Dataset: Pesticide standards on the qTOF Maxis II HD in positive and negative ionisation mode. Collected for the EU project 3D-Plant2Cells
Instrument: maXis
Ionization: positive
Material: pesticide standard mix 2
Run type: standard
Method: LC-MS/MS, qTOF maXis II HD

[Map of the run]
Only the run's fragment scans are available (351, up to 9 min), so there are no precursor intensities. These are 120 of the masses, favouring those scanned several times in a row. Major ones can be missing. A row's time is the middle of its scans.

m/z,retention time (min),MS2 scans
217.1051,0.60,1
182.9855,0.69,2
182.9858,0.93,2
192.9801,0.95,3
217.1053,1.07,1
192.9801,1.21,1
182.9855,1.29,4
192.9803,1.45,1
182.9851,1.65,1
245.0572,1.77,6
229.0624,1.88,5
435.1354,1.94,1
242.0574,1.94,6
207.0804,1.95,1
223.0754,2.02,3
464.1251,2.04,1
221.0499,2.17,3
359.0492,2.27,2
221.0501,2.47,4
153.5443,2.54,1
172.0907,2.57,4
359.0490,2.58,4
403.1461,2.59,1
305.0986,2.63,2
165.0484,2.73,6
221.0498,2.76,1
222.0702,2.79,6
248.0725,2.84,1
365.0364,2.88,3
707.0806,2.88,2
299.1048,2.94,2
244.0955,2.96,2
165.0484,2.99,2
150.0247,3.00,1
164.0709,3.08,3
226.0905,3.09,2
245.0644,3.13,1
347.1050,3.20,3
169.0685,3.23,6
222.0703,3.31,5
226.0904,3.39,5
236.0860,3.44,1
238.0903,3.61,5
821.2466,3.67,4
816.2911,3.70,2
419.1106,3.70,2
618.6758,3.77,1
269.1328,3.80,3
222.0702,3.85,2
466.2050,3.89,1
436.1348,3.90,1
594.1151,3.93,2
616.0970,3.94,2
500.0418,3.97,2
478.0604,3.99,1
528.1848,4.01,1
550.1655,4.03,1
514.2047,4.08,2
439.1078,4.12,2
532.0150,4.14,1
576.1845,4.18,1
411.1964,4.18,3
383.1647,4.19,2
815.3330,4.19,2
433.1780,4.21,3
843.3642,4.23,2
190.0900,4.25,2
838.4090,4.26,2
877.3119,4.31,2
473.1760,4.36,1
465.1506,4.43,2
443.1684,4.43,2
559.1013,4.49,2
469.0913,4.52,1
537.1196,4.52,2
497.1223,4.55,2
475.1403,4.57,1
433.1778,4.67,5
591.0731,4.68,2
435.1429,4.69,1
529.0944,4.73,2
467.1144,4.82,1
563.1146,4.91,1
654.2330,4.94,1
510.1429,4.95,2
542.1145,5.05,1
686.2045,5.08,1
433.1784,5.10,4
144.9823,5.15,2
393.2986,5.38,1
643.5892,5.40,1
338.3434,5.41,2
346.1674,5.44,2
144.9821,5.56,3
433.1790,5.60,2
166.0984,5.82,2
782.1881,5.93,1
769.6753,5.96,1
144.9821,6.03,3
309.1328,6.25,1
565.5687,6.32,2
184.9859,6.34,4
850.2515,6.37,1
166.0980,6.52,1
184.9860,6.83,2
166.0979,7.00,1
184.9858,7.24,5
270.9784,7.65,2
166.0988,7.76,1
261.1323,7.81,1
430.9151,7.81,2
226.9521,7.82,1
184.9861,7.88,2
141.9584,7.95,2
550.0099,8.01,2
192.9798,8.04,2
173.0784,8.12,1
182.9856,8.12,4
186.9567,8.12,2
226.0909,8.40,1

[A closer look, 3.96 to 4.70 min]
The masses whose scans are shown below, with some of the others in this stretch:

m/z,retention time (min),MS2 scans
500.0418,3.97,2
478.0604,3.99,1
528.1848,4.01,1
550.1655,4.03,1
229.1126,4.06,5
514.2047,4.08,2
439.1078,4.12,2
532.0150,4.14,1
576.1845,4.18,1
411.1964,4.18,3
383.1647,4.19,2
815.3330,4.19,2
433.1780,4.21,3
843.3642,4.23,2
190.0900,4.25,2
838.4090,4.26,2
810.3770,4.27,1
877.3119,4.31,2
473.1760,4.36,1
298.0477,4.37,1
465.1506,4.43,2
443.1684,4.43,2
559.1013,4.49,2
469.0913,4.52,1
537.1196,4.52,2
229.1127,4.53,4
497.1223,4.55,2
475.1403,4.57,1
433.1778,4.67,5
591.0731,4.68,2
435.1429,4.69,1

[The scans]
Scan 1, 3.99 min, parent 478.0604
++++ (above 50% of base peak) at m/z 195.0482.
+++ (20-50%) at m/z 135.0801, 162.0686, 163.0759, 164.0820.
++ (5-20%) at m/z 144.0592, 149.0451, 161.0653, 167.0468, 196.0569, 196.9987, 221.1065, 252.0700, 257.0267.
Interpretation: Low-mass fragments fit 164.0820 C8H10N3O+, 149.0451 C5H9O5+.

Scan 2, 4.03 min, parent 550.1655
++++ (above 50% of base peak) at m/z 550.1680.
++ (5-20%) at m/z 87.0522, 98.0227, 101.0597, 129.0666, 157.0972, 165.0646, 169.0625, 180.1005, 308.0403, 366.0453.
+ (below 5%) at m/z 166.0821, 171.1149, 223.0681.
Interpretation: Low-mass fragments fit 157.0972 C7H13N2O2+, 129.0666 C5H9N2O2+, 101.0597 C5H9O2+.

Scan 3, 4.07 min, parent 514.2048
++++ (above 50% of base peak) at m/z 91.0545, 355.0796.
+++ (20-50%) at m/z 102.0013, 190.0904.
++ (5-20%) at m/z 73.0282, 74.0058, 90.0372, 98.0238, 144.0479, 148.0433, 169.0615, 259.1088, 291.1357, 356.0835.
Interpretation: Low-mass fragments fit 169.0615 C7H9N2O3+, 98.0238 C4H4NO2+, 91.0545 C7H7+, 73.0282 C3H5O2+.

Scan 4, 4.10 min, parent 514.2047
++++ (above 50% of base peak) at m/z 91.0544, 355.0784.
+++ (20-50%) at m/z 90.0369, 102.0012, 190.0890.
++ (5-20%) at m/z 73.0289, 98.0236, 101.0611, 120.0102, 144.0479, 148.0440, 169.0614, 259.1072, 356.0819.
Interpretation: Low-mass fragments fit 169.0614 C7H9N2O3+, 98.0236 C4H4NO2+, 91.0544 C7H7+, 73.0289 C3H5O2+.

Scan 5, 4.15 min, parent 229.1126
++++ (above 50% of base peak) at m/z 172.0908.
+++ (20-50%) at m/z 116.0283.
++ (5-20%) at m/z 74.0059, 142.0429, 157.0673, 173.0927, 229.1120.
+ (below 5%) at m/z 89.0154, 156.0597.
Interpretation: [M+H]+ of Tebuthiuron (C9H16N4OS); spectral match. C(=O)(NC)N(C)c1nnc(C(C)(C)C)s1.
Fragment ions:
- 229.1120 C9H17N4OS+ precursor
- 172.0908 C7H14N3S+ (piece *N(C)c1nnc(C(C)(C)C)s1)
- 156.0597 C6H10N3S+ loss of C3H7NO
- 142.0429 C5H8N3S+ loss of C4H9NO
- 116.0283 C3H6N3S+
- 74.0059 C2H4NS+

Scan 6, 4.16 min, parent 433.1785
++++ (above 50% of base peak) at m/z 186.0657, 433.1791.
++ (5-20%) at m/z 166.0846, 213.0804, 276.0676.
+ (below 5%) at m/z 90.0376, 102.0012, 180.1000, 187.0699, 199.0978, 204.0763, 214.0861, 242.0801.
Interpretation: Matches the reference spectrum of benfuracarb. Formula C20H30N2O5S, ion [M+Na]+, structure CCOC(=O)CCN(SN(C)C(=O)Oc1cccc2c1OC(C)(C)C2)C(C)C.
Fragment ions:
- 433.1791 C20H30N2NaO5S+ precursor
- 276.0676 C12H15NNaO3S+
- 242.0801 C12H13NNaO3+
- 213.0804 C7H17O5S+
- 199.0978 C10H15O4+
- 186.0657 C10H11NaO2+•
- 180.1000 C8H15NNaO2+
- 166.0846 C7H13NNaO2+
- 102.0012 C3H4NOS+
- 90.0376 C3H8NS+

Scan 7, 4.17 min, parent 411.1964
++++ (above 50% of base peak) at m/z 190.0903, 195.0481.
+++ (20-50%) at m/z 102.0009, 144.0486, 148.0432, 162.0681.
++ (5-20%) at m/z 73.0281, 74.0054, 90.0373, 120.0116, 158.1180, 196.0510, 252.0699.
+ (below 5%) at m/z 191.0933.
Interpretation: Comes out with scan 6, and the two masses fit one molecule, C20H30N2O5S, as [M+Na]+ there and [M+H]+ here. Level 2: benfuracarb | C20H30N2O5S | [M+H]+ | CCOC(=O)CCN(SN(C)C(=O)Oc1cccc2c1OC(C)(C)C2)C(C)C.
Fragment ions:
- 252.0699 C12H14NO3S+ (piece *SN(C)C(=O)Oc1cccc2c1OC(C)(C)C2)
- 195.0481 C10H11O2S+
- 190.0903 C8H16NO2S+ (piece *SN(CCC(=O)OCC)C(C)C)
- 162.0681 C10H10O2+•
- 158.1180 C8H16NO2+ (piece *N(CCC(=O)OCC)C(C)C)
- 148.0432 C5H10NO2S+
- 144.0486 C6H10NOS+
- 120.0116 C3H6NO2S+
- 102.0009 C3H4NOS+
- 90.0373 C3H8NS+
- 74.0054 C2H4NS+
- 73.0281 C3H5O2+

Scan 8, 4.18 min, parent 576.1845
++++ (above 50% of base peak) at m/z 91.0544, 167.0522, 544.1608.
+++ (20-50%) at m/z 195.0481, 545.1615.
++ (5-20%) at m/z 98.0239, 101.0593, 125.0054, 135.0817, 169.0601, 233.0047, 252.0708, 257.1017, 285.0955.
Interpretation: Low-mass fragments fit 98.0239 C4H4NO2+, 91.0544 C7H7+.

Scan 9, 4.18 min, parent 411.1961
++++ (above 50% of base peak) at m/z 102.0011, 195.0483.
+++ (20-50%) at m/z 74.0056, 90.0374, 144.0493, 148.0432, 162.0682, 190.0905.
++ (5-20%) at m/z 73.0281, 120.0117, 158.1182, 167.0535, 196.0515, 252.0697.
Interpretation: Appears at about the same time as scan 6, and together they fit one molecule, C20H30N2O5S, as [M+Na]+ there and [M+H]+ here. Level 2: benfuracarb | C20H30N2O5S | [M+H]+ | CCOC(=O)CCN(SN(C)C(=O)Oc1cccc2c1OC(C)(C)C2)C(C)C.
Fragment ions:
- 252.0697 C12H14NO3S+ (piece *SN(C)C(=O)Oc1cccc2c1OC(C)(C)C2)
- 195.0483 C10H11O2S+
- 190.0905 C8H16NO2S+ (piece *SN(CCC(=O)OCC)C(C)C)
- 167.0535 C9H11OS+
- 162.0682 C10H10O2+•
- 158.1182 C8H16NO2+ (piece *N(CCC(=O)OCC)C(C)C)
- 148.0432 C5H10NO2S+
- 120.0117 C3H6NO2S+
- 102.0011 C3H4NOS+
- 90.0374 C3H8NS+
- 74.0056 C2H4NS+
- 73.0281 C3H5O2+

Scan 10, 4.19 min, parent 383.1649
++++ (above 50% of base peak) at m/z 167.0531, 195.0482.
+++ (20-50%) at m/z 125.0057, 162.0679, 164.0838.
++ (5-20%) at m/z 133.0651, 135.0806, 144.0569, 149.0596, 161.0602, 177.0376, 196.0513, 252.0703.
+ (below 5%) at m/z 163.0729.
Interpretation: [M+H]+, C18H26N2O5S, CCCCOC(=O)N(C)SN(C)C(=O)Oc1cccc2c1OC(C)(C)C2, furathiocarb [level 2] Stereochemistry is not determined.
Fragment ions:
- 252.0703 C12H14NO3S+ (piece *SN(C)C(=O)Oc1cccc2c1OC(C)(C)C2)
- 195.0482 C10H11O2S+
- 177.0376 C10H9OS+
- 167.0531 C9H11OS+
- 164.0838 C10H12O2+•
- 162.0679 C10H10O2+•
- 161.0602 C10H9O2+
- 149.0596 C9H9O2+
- 135.0806 C9H11O+
- 133.0651 C9H9O+
- 125.0057 C6H5OS+

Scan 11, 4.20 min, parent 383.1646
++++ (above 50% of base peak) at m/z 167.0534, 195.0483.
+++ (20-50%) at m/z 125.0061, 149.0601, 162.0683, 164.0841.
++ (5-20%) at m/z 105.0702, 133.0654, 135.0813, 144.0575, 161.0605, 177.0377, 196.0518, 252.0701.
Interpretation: C18H26N2O5S, seen as [M+H]+. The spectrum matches furathiocarb, O1c2c(cccc2OC(=O)N(C)SN(C)C(=O)OCCCC)CC1(C)C (MSI level 2).
Fragment ions:
- 252.0701 C12H14NO3S+ (piece *SN(C)C(=O)Oc1cccc2c1OC(C)(C)C2)
- 195.0483 C10H11O2S+
- 177.0377 C10H9OS+
- 167.0534 C9H11OS+
- 164.0841 C10H12O2+•
- 162.0683 C10H10O2+•
- 161.0605 C10H9O2+
- 149.0601 C9H9O2+
- 135.0813 C9H11O+
- 133.0654 C9H9O+
- 125.0061 C6H5OS+
- 105.0702 C8H9+

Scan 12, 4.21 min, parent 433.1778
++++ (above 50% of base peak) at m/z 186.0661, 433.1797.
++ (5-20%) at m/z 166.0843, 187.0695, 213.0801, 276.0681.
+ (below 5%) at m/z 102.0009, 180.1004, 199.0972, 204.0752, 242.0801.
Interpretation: [M+Na]+ of benfuracarb (C20H30N2O5S); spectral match. C(=O)(Oc1cccc2c1OC(C)(C)C2)N(C)SN(CCC(=O)OCC)C(C)C Stereochemistry is not determined.
Fragment ions:
- 433.1797 C20H30N2NaO5S+ precursor
- 276.0681 C12H15NNaO3S+
- 242.0801 C12H13NNaO3+
- 213.0801 C7H17O5S+
- 199.0972 C10H15O4+
- 186.0661 C10H11NaO2+•
- 180.1004 C8H15NNaO2+
- 166.0843 C7H13NNaO2+
- 102.0009 C3H4NOS+

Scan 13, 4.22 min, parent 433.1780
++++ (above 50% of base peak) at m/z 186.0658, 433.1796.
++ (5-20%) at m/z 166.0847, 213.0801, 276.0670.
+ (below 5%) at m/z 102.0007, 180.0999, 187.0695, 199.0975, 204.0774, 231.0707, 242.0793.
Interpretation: Neutral formula C20H30N2O5S ([M+Na]+); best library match benfuracarb, SMILES CCOC(=O)CCN(SN(C)C(=O)Oc1cccc2c1OC(C)(C)C2)C(C)C. Stereochemistry is not determined.
Fragment ions:
- 433.1796 C20H30N2NaO5S+ precursor
- 276.0670 C12H15NNaO3S+
- 242.0793 C12H13NNaO3+
- 213.0801 C7H17O5S+
- 199.0975 C10H15O4+
- 186.0658 C10H11NaO2+•
- 180.0999 C8H15NNaO2+
- 166.0847 C7H13NNaO2+
- 102.0007 C3H4NOS+

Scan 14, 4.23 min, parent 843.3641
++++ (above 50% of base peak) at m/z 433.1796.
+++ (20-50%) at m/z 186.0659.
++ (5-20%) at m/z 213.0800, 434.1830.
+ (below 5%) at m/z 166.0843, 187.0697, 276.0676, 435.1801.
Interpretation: Appears at about the same time as scan 6, and together they fit one molecule, C20H30N2O5S, as [M+Na]+ there and [2M+Na]+ here. Tentatively benfuracarb, CCOC(=O)CCN(SN(C)C(=O)Oc1cccc2c1OC(C)(C)C2)C(C)C (C20H30N2O5S, [2M+Na]+). This ion alone may not settle the call. (p = 0.64).
Fragment ions:
- 213.0800 C7H17O5S+

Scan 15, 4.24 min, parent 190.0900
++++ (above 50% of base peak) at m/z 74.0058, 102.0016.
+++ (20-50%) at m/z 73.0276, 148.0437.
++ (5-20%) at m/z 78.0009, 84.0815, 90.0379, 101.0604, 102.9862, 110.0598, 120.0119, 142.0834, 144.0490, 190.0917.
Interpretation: Likely formula C8H15NO2S ([M+H]+, ion C8H16NO2S+). (p = 0.78).
Fragment ions:
- 190.0917 C8H16NO2S+ precursor
- 148.0437 C5H10NO2S+ loss of C3H6
- 144.0490 C6H10NOS+ loss of C2H6O
- 120.0119 C3H6NO2S+ loss of C5H10
- 110.0598 C6H8NO+
- 102.0016 C3H4NOS+ loss of C5H12O
- 101.0604 C5H9O2+ loss of C3H7NS
- 90.0379 C3H8NS+
- 84.0815 C5H10N+
- 78.0009 CH4NOS+
- 74.0058 C2H4NS+

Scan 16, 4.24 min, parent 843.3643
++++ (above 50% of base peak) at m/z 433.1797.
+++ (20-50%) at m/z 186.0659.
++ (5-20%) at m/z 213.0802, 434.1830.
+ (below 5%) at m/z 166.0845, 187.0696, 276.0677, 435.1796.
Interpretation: Comes out with scan 6, and the two masses fit one molecule, C20H30N2O5S, as [M+Na]+ there and [2M+Na]+ here. Tentatively benfuracarb, CCOC(=O)CCN(SN(C)C(=O)Oc1cccc2c1OC(C)(C)C2)C(C)C (C20H30N2O5S, [2M+Na]+). This ion alone may not settle the call. (p = 0.55).
Fragment ions:
- 166.0845 C7H13NNaO2+

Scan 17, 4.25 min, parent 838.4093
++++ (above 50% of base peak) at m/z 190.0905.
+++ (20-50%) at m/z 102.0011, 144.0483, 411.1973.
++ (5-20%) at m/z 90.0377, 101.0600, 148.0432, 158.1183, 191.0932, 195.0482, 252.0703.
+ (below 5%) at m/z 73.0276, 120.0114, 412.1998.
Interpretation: Tentatively benfuracarb, CCOC(=O)CCN(SN(C)C(=O)Oc1cccc2c1OC(C)(C)C2)C(C)C (C20H30N2O5S, [2M+NH4]+). This ion alone may not settle the call. (p = 0.52).
Fragment ions:
- 252.0703 C12H14NO3S+
- 195.0482 C10H11O2S+
- 190.0905 C8H16NO2S+
- 158.1183 C8H16NO2+
- 148.0432 C5H10NO2S+
- 144.0483 C6H10NOS+
- 120.0114 C3H6NO2S+
- 102.0011 C3H4NOS+
- 101.0600 C5H9O2+
- 90.0377 C3H8NS+

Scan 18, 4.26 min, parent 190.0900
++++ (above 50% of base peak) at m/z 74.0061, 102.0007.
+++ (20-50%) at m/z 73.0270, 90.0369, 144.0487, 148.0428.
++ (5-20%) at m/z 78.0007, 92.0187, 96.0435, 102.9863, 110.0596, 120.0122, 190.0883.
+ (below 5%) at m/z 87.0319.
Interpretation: Likely formula C8H15NO2S ([M+H]+, ion C8H16NO2S+). (p = 0.77).
Fragment ions:
- 190.0883 C8H16NO2S+ precursor
- 148.0428 C5H10NO2S+ loss of C3H6
- 144.0487 C6H10NOS+ loss of C2H6O
- 120.0122 C3H6NO2S+ loss of C5H10
- 110.0596 C6H8NO+
- 102.0007 C3H4NOS+ loss of C5H12O
- 90.0369 C3H8NS+
- 78.0007 CH4NOS+
- 74.0061 C2H4NS+

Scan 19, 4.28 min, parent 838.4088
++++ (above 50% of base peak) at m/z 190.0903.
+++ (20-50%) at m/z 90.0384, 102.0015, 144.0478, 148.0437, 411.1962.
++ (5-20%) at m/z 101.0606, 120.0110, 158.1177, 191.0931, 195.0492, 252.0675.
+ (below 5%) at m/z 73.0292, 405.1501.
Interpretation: [2M+NH4]+ of C20H30N2O5S; a weak lead is benfuracarb, CCOC(=O)CCN(SN(C)C(=O)Oc1cccc2c1OC(C)(C)C2)C(C)C or something close to it. This ion alone may not settle the call. (p = 0.53).
Fragment ions:
- 190.0903 C8H16NO2S+
- 158.1177 C8H16NO2+
- 148.0437 C5H10NO2S+
- 144.0478 C6H10NOS+
- 120.0110 C3H6NO2S+
- 102.0015 C3H4NOS+
- 101.0606 C5H9O2+
- 90.0384 C3H8NS+
- 73.0292 C3H5O2+

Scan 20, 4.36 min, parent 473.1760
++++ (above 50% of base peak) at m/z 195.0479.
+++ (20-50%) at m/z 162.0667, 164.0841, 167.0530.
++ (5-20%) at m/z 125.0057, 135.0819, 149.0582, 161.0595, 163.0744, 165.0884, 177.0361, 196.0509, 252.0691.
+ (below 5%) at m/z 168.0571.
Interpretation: Best ion formula, uncertain: C24H29N2O6S+. (p = 0.56).
Fragment ions:
- 252.0691 C12H14NO3S+
- 195.0479 C10H11O2S+
- 167.0530 C9H11OS+
- 164.0841 C10H12O2+•
- 161.0595 C10H9O2+
- 125.0057 C6H5OS+

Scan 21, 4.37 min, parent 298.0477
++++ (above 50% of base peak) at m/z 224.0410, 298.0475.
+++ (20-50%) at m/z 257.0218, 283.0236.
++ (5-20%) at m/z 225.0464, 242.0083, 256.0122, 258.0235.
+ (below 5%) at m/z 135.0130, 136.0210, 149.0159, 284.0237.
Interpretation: Best ion formula, uncertain: C15H12N3S2+. (p = 0.83).
Fragment ions:
- 298.0475 C15H12N3S2+ precursor
- 283.0236 C14H9N3S2+•
- 257.0218 C13H9N2S2+ loss of C2H3N
- 256.0122 C13H8N2S2+•
- 224.0410 C13H8N2S+•

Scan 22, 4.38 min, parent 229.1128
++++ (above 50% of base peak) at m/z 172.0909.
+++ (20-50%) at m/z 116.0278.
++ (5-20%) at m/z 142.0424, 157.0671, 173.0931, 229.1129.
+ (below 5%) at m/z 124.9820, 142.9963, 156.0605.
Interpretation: [M+H]+ of Tebuthiuron (C9H16N4OS); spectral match. CNC(=O)N(C)c1nnc(C(C)(C)C)s1 Stereochemistry is not determined.
Fragment ions:
- 229.1129 C9H17N4OS+ precursor
- 172.0909 C7H14N3S+ (piece *N(C)c1nnc(C(C)(C)C)s1)
- 116.0278 C3H6N3S+

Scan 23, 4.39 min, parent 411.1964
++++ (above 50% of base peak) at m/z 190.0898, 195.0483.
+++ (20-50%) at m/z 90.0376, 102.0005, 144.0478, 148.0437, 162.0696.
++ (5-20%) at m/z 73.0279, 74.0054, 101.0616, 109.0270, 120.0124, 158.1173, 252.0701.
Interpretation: This mass peaks at the same time as that of scan 6, and the two masses fit one molecule, C20H30N2O5S, as [M+Na]+ there and [M+H]+ here. [M+H]+ of benfuracarb (C20H30N2O5S); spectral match. CCOC(=O)CCN(SN(C)C(=O)Oc1cccc2c1OC(C)(C)C2)C(C)C A positional isomer or stereoisomer could give the same spectrum.
Fragment ions:
- 252.0701 C12H14NO3S+ (piece *SN(C)C(=O)Oc1cccc2c1OC(C)(C)C2)
- 195.0483 C10H11O2S+
- 190.0898 C8H16NO2S+ (piece *SN(CCC(=O)OCC)C(C)C)
- 158.1173 C8H16NO2+ (piece *N(CCC(=O)OCC)C(C)C)
- 148.0437 C5H10NO2S+
- 144.0478 C6H10NOS+
- 120.0124 C3H6NO2S+
- 102.0005 C3H4NOS+
- 90.0376 C3H8NS+
- 74.0054 C2H4NS+
- 73.0279 C3H5O2+

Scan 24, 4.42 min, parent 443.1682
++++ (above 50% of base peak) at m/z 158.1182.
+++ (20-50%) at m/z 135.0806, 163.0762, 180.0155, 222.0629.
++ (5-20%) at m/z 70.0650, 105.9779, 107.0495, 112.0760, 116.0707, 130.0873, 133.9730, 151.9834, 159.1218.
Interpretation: Tentatively CCOC(=O)CCN(SSN(C)C(=O)Oc1cccc2c1OC(C)(C)C2)C(C)C (C20H30N2O5S2, [M+H]+). This ion alone may not settle the call. (p = 0.60).
Fragment ions:
- 222.0629 C8H16NO2S2+
- 180.0155 C5H10NO2S2+
- 163.0762 C10H11O2+
- 158.1182 C8H16NO2+
- 151.9834 C3H6NO2S2+
- 135.0806 C9H11O+
- 133.9730 C3H4NOS2+
- 130.0873 C6H12NO2+
- 116.0707 C5H10NO2+
- 112.0760 C6H10NO+
- 107.0495 C7H7O+
- 70.0650 C4H8N+

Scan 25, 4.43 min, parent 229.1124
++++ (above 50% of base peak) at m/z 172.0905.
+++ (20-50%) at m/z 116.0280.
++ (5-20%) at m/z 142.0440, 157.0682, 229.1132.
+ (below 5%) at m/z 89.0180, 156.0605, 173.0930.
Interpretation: Neutral formula C9H16N4OS ([M+H]+); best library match Tebuthiuron, SMILES CNC(=O)N(C)c1nnc(C(C)(C)C)s1. A positional isomer or stereoisomer could give the same spectrum.
Fragment ions:
- 229.1132 C9H17N4OS+ precursor
- 172.0905 C7H14N3S+ (piece *N(C)c1nnc(C(C)(C)C)s1)
- 142.0440 C5H8N3S+ loss of C4H9NO
- 116.0280 C3H6N3S+
- 89.0180 C2H5N2S+

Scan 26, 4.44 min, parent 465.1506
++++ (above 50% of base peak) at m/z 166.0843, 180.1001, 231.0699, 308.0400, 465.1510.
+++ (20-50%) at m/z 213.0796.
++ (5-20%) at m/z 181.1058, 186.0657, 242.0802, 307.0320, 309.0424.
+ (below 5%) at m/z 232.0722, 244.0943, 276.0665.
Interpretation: Appears at about the same time as scan 24, and the two masses fit one molecule, C20H30N2O5S2, as [M+H]+ there and [M+Na]+ here. Tentatively CCOC(=O)CCN(SSN(C)C(=O)Oc1cccc2c1OC(C)(C)C2)C(C)C (C20H30N2O5S2, [M+Na]+). (p = 0.65). Likely class: Coumarans.
Fragment ions:
- 465.1510 C20H30N2NaO5S2+ precursor
- 308.0400 C12H15NNaO3S2+
- 307.0320 C12H14NNaO3S2+•
- 276.0665 C12H15NNaO3S+
- 244.0943 C12H15NNaO3+
- 231.0699 C10H15O4S+
- 213.0796 C7H17O5S+
- 186.0657 C10H11NaO2+•
- 180.1001 C8H15NNaO2+
- 166.0843 C7H13NNaO2+
Ranked candidates for C20H30N2O5S2 [M+Na]+:
- CCOC(=O)CCN(SSN(C)C(=O)Oc1cccc2c1OC(C)(C)C2)C(C)C 65%
- not listed 35%

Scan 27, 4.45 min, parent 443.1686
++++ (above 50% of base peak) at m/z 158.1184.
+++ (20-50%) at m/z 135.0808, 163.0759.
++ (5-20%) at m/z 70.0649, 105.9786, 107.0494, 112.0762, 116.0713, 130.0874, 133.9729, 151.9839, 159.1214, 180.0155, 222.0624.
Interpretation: Tentatively CCOC(=O)CCN(SSN(C)C(=O)Oc1cccc2c1OC(C)(C)C2)C(C)C (C20H30N2O5S2, [M+H]+). This ion alone may not settle the call. (p = 0.60).
Fragment ions:
- 222.0624 C8H16NO2S2+
- 180.0155 C5H10NO2S2+
- 163.0759 C10H11O2+
- 158.1184 C8H16NO2+
- 151.9839 C3H6NO2S2+
- 135.0808 C9H11O+
- 133.9729 C3H4NOS2+
- 130.0874 C6H12NO2+
- 116.0713 C5H10NO2+
- 112.0762 C6H10NO+
- 107.0494 C7H7O+
- 105.9786 C2H4NS2+
- 70.0649 C4H8N+

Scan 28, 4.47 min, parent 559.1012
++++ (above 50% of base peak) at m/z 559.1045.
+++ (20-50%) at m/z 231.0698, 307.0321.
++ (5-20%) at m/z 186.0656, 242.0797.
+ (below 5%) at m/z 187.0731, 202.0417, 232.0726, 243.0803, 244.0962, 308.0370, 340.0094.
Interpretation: Tentatively CN(SSSN(C)C(=O)Oc1cccc2c1OC(C)(C)C2)C(=O)Oc1cccc2c1OC(C)(C)C2 (C24H28N2O6S3, [M+Na]+). (p = 0.69). Likely class: Coumarans. This ion alone may not settle the call.
Fragment ions:
- 559.1045 C24H28N2NaO6S3+ precursor
- 307.0321 C11H15O6S2+
- 242.0797 C12H13NNaO3+
- 231.0698 C10H15O4S+
- 186.0656 C10H11NaO2+•

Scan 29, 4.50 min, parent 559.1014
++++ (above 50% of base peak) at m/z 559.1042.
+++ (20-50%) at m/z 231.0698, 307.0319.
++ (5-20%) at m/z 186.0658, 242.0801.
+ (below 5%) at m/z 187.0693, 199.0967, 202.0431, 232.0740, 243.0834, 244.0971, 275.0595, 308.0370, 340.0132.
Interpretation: Tentatively CN(SSSN(C)C(=O)Oc1cccc2c1OC(C)(C)C2)C(=O)Oc1cccc2c1OC(C)(C)C2 (C24H28N2O6S3, [M+Na]+). This ion alone may not settle the call. (p = 0.69).
Fragment ions:
- 559.1042 C24H28N2NaO6S3+ precursor
- 231.0698 C10H15O4S+
- 186.0658 C10H11NaO2+•

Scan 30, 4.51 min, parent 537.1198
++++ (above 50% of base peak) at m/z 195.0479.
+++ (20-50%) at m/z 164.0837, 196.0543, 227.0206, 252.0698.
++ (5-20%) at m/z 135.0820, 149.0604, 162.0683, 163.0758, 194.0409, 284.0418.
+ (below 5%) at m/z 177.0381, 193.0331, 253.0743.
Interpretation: Comes out with scan 28, and the two masses fit one molecule, C24H28N2O6S3, as [M+Na]+ there and [M+H]+ here. [M+H]+ of C24H28N2O6S3, probably CN(SSSN(C)C(=O)Oc1cccc2c1OC(C)(C)C2)C(=O)Oc1cccc2c1OC(C)(C)C2. (p = 0.73).
Fragment ions:
- 284.0418 C12H14NO3S2+ (piece *SSN(C)C(=O)Oc1cccc2c1OC(C)(C)C2)
- 252.0698 C12H14NO3S+ (piece *SN(C)C(=O)Oc1cccc2c1OC(C)(C)C2)
- 227.0206 C10H11O2S2+
- 195.0479 C10H11O2S+
- 164.0837 C10H12O2+•
- 163.0758 C10H11O2+ (piece *Oc1cccc2c1OC(C)(C)C2)
- 162.0683 C10H10O2+•
- 149.0604 C9H9O2+
Ranked candidates for C24H28N2O6S3 [M+H]+:
- CN(SSSN(C)C(=O)Oc1cccc2c1OC(C)(C)C2)C(=O)Oc1cccc2c1OC(C)(C)C2 73%
- not listed 27%

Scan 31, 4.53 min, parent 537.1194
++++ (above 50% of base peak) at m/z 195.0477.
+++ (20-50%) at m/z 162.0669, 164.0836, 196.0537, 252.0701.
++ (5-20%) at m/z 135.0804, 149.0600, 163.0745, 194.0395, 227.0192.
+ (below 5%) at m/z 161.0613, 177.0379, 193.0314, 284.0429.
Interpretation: Comes out with scan 28, and together they fit one molecule, C24H28N2O6S3, as [M+Na]+ there and [M+H]+ here. [M+H]+ of C24H28N2O6S3, probably CN(SSSN(C)C(=O)Oc1cccc2c1OC(C)(C)C2)C(=O)Oc1cccc2c1OC(C)(C)C2. (p = 0.73). Likely class: Coumarans.
Fragment ions:
- 252.0701 C12H14NO3S+ (piece *SN(C)C(=O)Oc1cccc2c1OC(C)(C)C2)
- 227.0192 C10H11O2S2+
- 195.0477 C10H11O2S+
- 193.0314 C10H9O2S+
- 177.0379 C10H9OS+
- 164.0836 C10H12O2+•
- 149.0600 C9H9O2+
- 135.0804 C9H11O+
Ranked candidates for C24H28N2O6S3 [M+H]+:
- CN(SSSN(C)C(=O)Oc1cccc2c1OC(C)(C)C2)C(=O)Oc1cccc2c1OC(C)(C)C2 73%
- not listed 27%

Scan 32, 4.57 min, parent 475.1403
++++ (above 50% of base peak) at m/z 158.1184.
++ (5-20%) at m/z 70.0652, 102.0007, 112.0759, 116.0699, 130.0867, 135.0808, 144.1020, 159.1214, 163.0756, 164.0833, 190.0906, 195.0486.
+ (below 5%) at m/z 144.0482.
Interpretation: Low-mass fragments fit 158.1184 C8H16NO2+, 144.1020 C7H14NO2+, 135.0808 C9H11O+, 130.0867 C6H12NO2+, 112.0759 C6H10NO+, 70.0652 C4H8N+.

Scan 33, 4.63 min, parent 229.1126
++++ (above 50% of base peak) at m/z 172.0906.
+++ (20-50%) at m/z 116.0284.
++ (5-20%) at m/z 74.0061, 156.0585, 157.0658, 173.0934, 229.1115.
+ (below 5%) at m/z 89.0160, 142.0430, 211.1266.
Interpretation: [M+H]+ of Tebuthiuron (C9H16N4OS); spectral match. CNC(=O)N(C)c1nnc(C(C)(C)C)s1 Isomers are not excluded.
Fragment ions:
- 229.1115 C9H17N4OS+ precursor
- 172.0906 C7H14N3S+ (piece *N(C)c1nnc(C(C)(C)C)s1)
- 156.0585 C6H10N3S+ loss of C3H7NO
- 142.0430 C5H8N3S+ loss of C4H9NO
- 116.0284 C3H6N3S+
- 74.0061 C2H4NS+

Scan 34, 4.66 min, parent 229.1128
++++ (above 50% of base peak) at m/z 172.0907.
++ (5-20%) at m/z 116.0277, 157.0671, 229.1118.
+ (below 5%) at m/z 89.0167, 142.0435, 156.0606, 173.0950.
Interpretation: C9H16N4OS, seen as [M+H]+. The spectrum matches Tebuthiuron, CNC(=O)N(C)c1nnc(C(C)(C)C)s1 (MSI level 2).
Fragment ions:
- 229.1118 C9H17N4OS+ precursor
- 172.0907 C7H14N3S+ (piece *N(C)c1nnc(C(C)(C)C)s1)
- 142.0435 C5H8N3S+ loss of C4H9NO
- 116.0277 C3H6N3S+
- 89.0167 C2H5N2S+

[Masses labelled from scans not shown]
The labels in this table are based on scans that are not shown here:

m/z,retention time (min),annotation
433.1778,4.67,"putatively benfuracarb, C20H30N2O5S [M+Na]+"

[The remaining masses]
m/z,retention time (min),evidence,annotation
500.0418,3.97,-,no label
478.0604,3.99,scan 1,no label
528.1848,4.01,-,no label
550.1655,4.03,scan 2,no label
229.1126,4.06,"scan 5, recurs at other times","putatively Tebuthiuron, C9H16N4OS [M+H]+ (perhaps background, or a peak's tail)"
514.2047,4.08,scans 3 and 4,no label
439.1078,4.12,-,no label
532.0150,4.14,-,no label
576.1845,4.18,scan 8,no label
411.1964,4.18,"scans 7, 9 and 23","putatively benfuracarb, C20H30N2O5S [M+H]+"
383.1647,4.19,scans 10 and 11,"putatively furathiocarb, C18H26N2O5S [M+H]+"
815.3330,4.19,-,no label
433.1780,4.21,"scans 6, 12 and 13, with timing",probably [M+Na]+ of the molecule that gives 411.1964 (putatively benfuracarb)
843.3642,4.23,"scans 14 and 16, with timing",probably [2M+Na]+ of the molecule that gives 411.1964 (putatively benfuracarb)
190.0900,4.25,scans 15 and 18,probably C8H15NO2S [M+H]+
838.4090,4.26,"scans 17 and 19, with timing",probably [2M+NH4]+ of the molecule that gives 411.1964 (putatively benfuracarb)
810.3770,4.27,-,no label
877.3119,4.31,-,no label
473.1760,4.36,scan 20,tentatively C24H29N2O6S+
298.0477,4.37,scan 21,tentatively C15H12N3S2+
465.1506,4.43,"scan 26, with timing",probably [M+Na]+ of the molecule that gives 443.1684 (C20H30N2O5S2)
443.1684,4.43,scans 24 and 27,"tentatively CCOC(=O)CCN(SSN(C)C(=O)Oc1cccc2c1OC(C)(C)C2)C(C)C, C20H30N2O5S2 [M+H]+"
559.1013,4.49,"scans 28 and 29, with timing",probably [M+Na]+ of the molecule that gives 537.1196 (C24H28N2O6S3)
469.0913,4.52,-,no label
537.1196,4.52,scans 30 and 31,"likely CN(SSSN(C)C(=O)Oc1cccc2c1OC(C)(C)C2)C(=O)Oc1cccc2c1OC(C)(C)C2, C24H28N2O6S3 [M+H]+"
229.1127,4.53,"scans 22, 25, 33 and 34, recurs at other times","putatively Tebuthiuron, C9H16N4OS [M+H]+ (perhaps background, or a peak's tail)"
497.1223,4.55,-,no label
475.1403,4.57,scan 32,no label
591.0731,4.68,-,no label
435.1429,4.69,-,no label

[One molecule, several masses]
- At 4.18 min, 4 masses probably come from one molecule, putatively benfuracarb (C20H30N2O5S): 411.1964 [M+H]+, 433.1780 [M+Na]+, 843.3642 [2M+Na]+ and 838.4090 [2M+NH4]+.
- At 4.43 min, 2 masses probably come from one molecule, tentatively CCOC(=O)CCN(SSN(C)C(=O)Oc1cccc2c1OC(C)(C)C2)C(C)C (C20H30N2O5S2): 443.1684 [M+H]+ and 465.1506 [M+Na]+.
- At 4.52 min, 2 masses probably come from one molecule, likely CN(SSSN(C)C(=O)Oc1cccc2c1OC(C)(C)C2)C(=O)Oc1cccc2c1OC(C)(C)C2 (C24H28N2O6S3): 537.1196 [M+H]+ and 559.1013 [M+Na]+.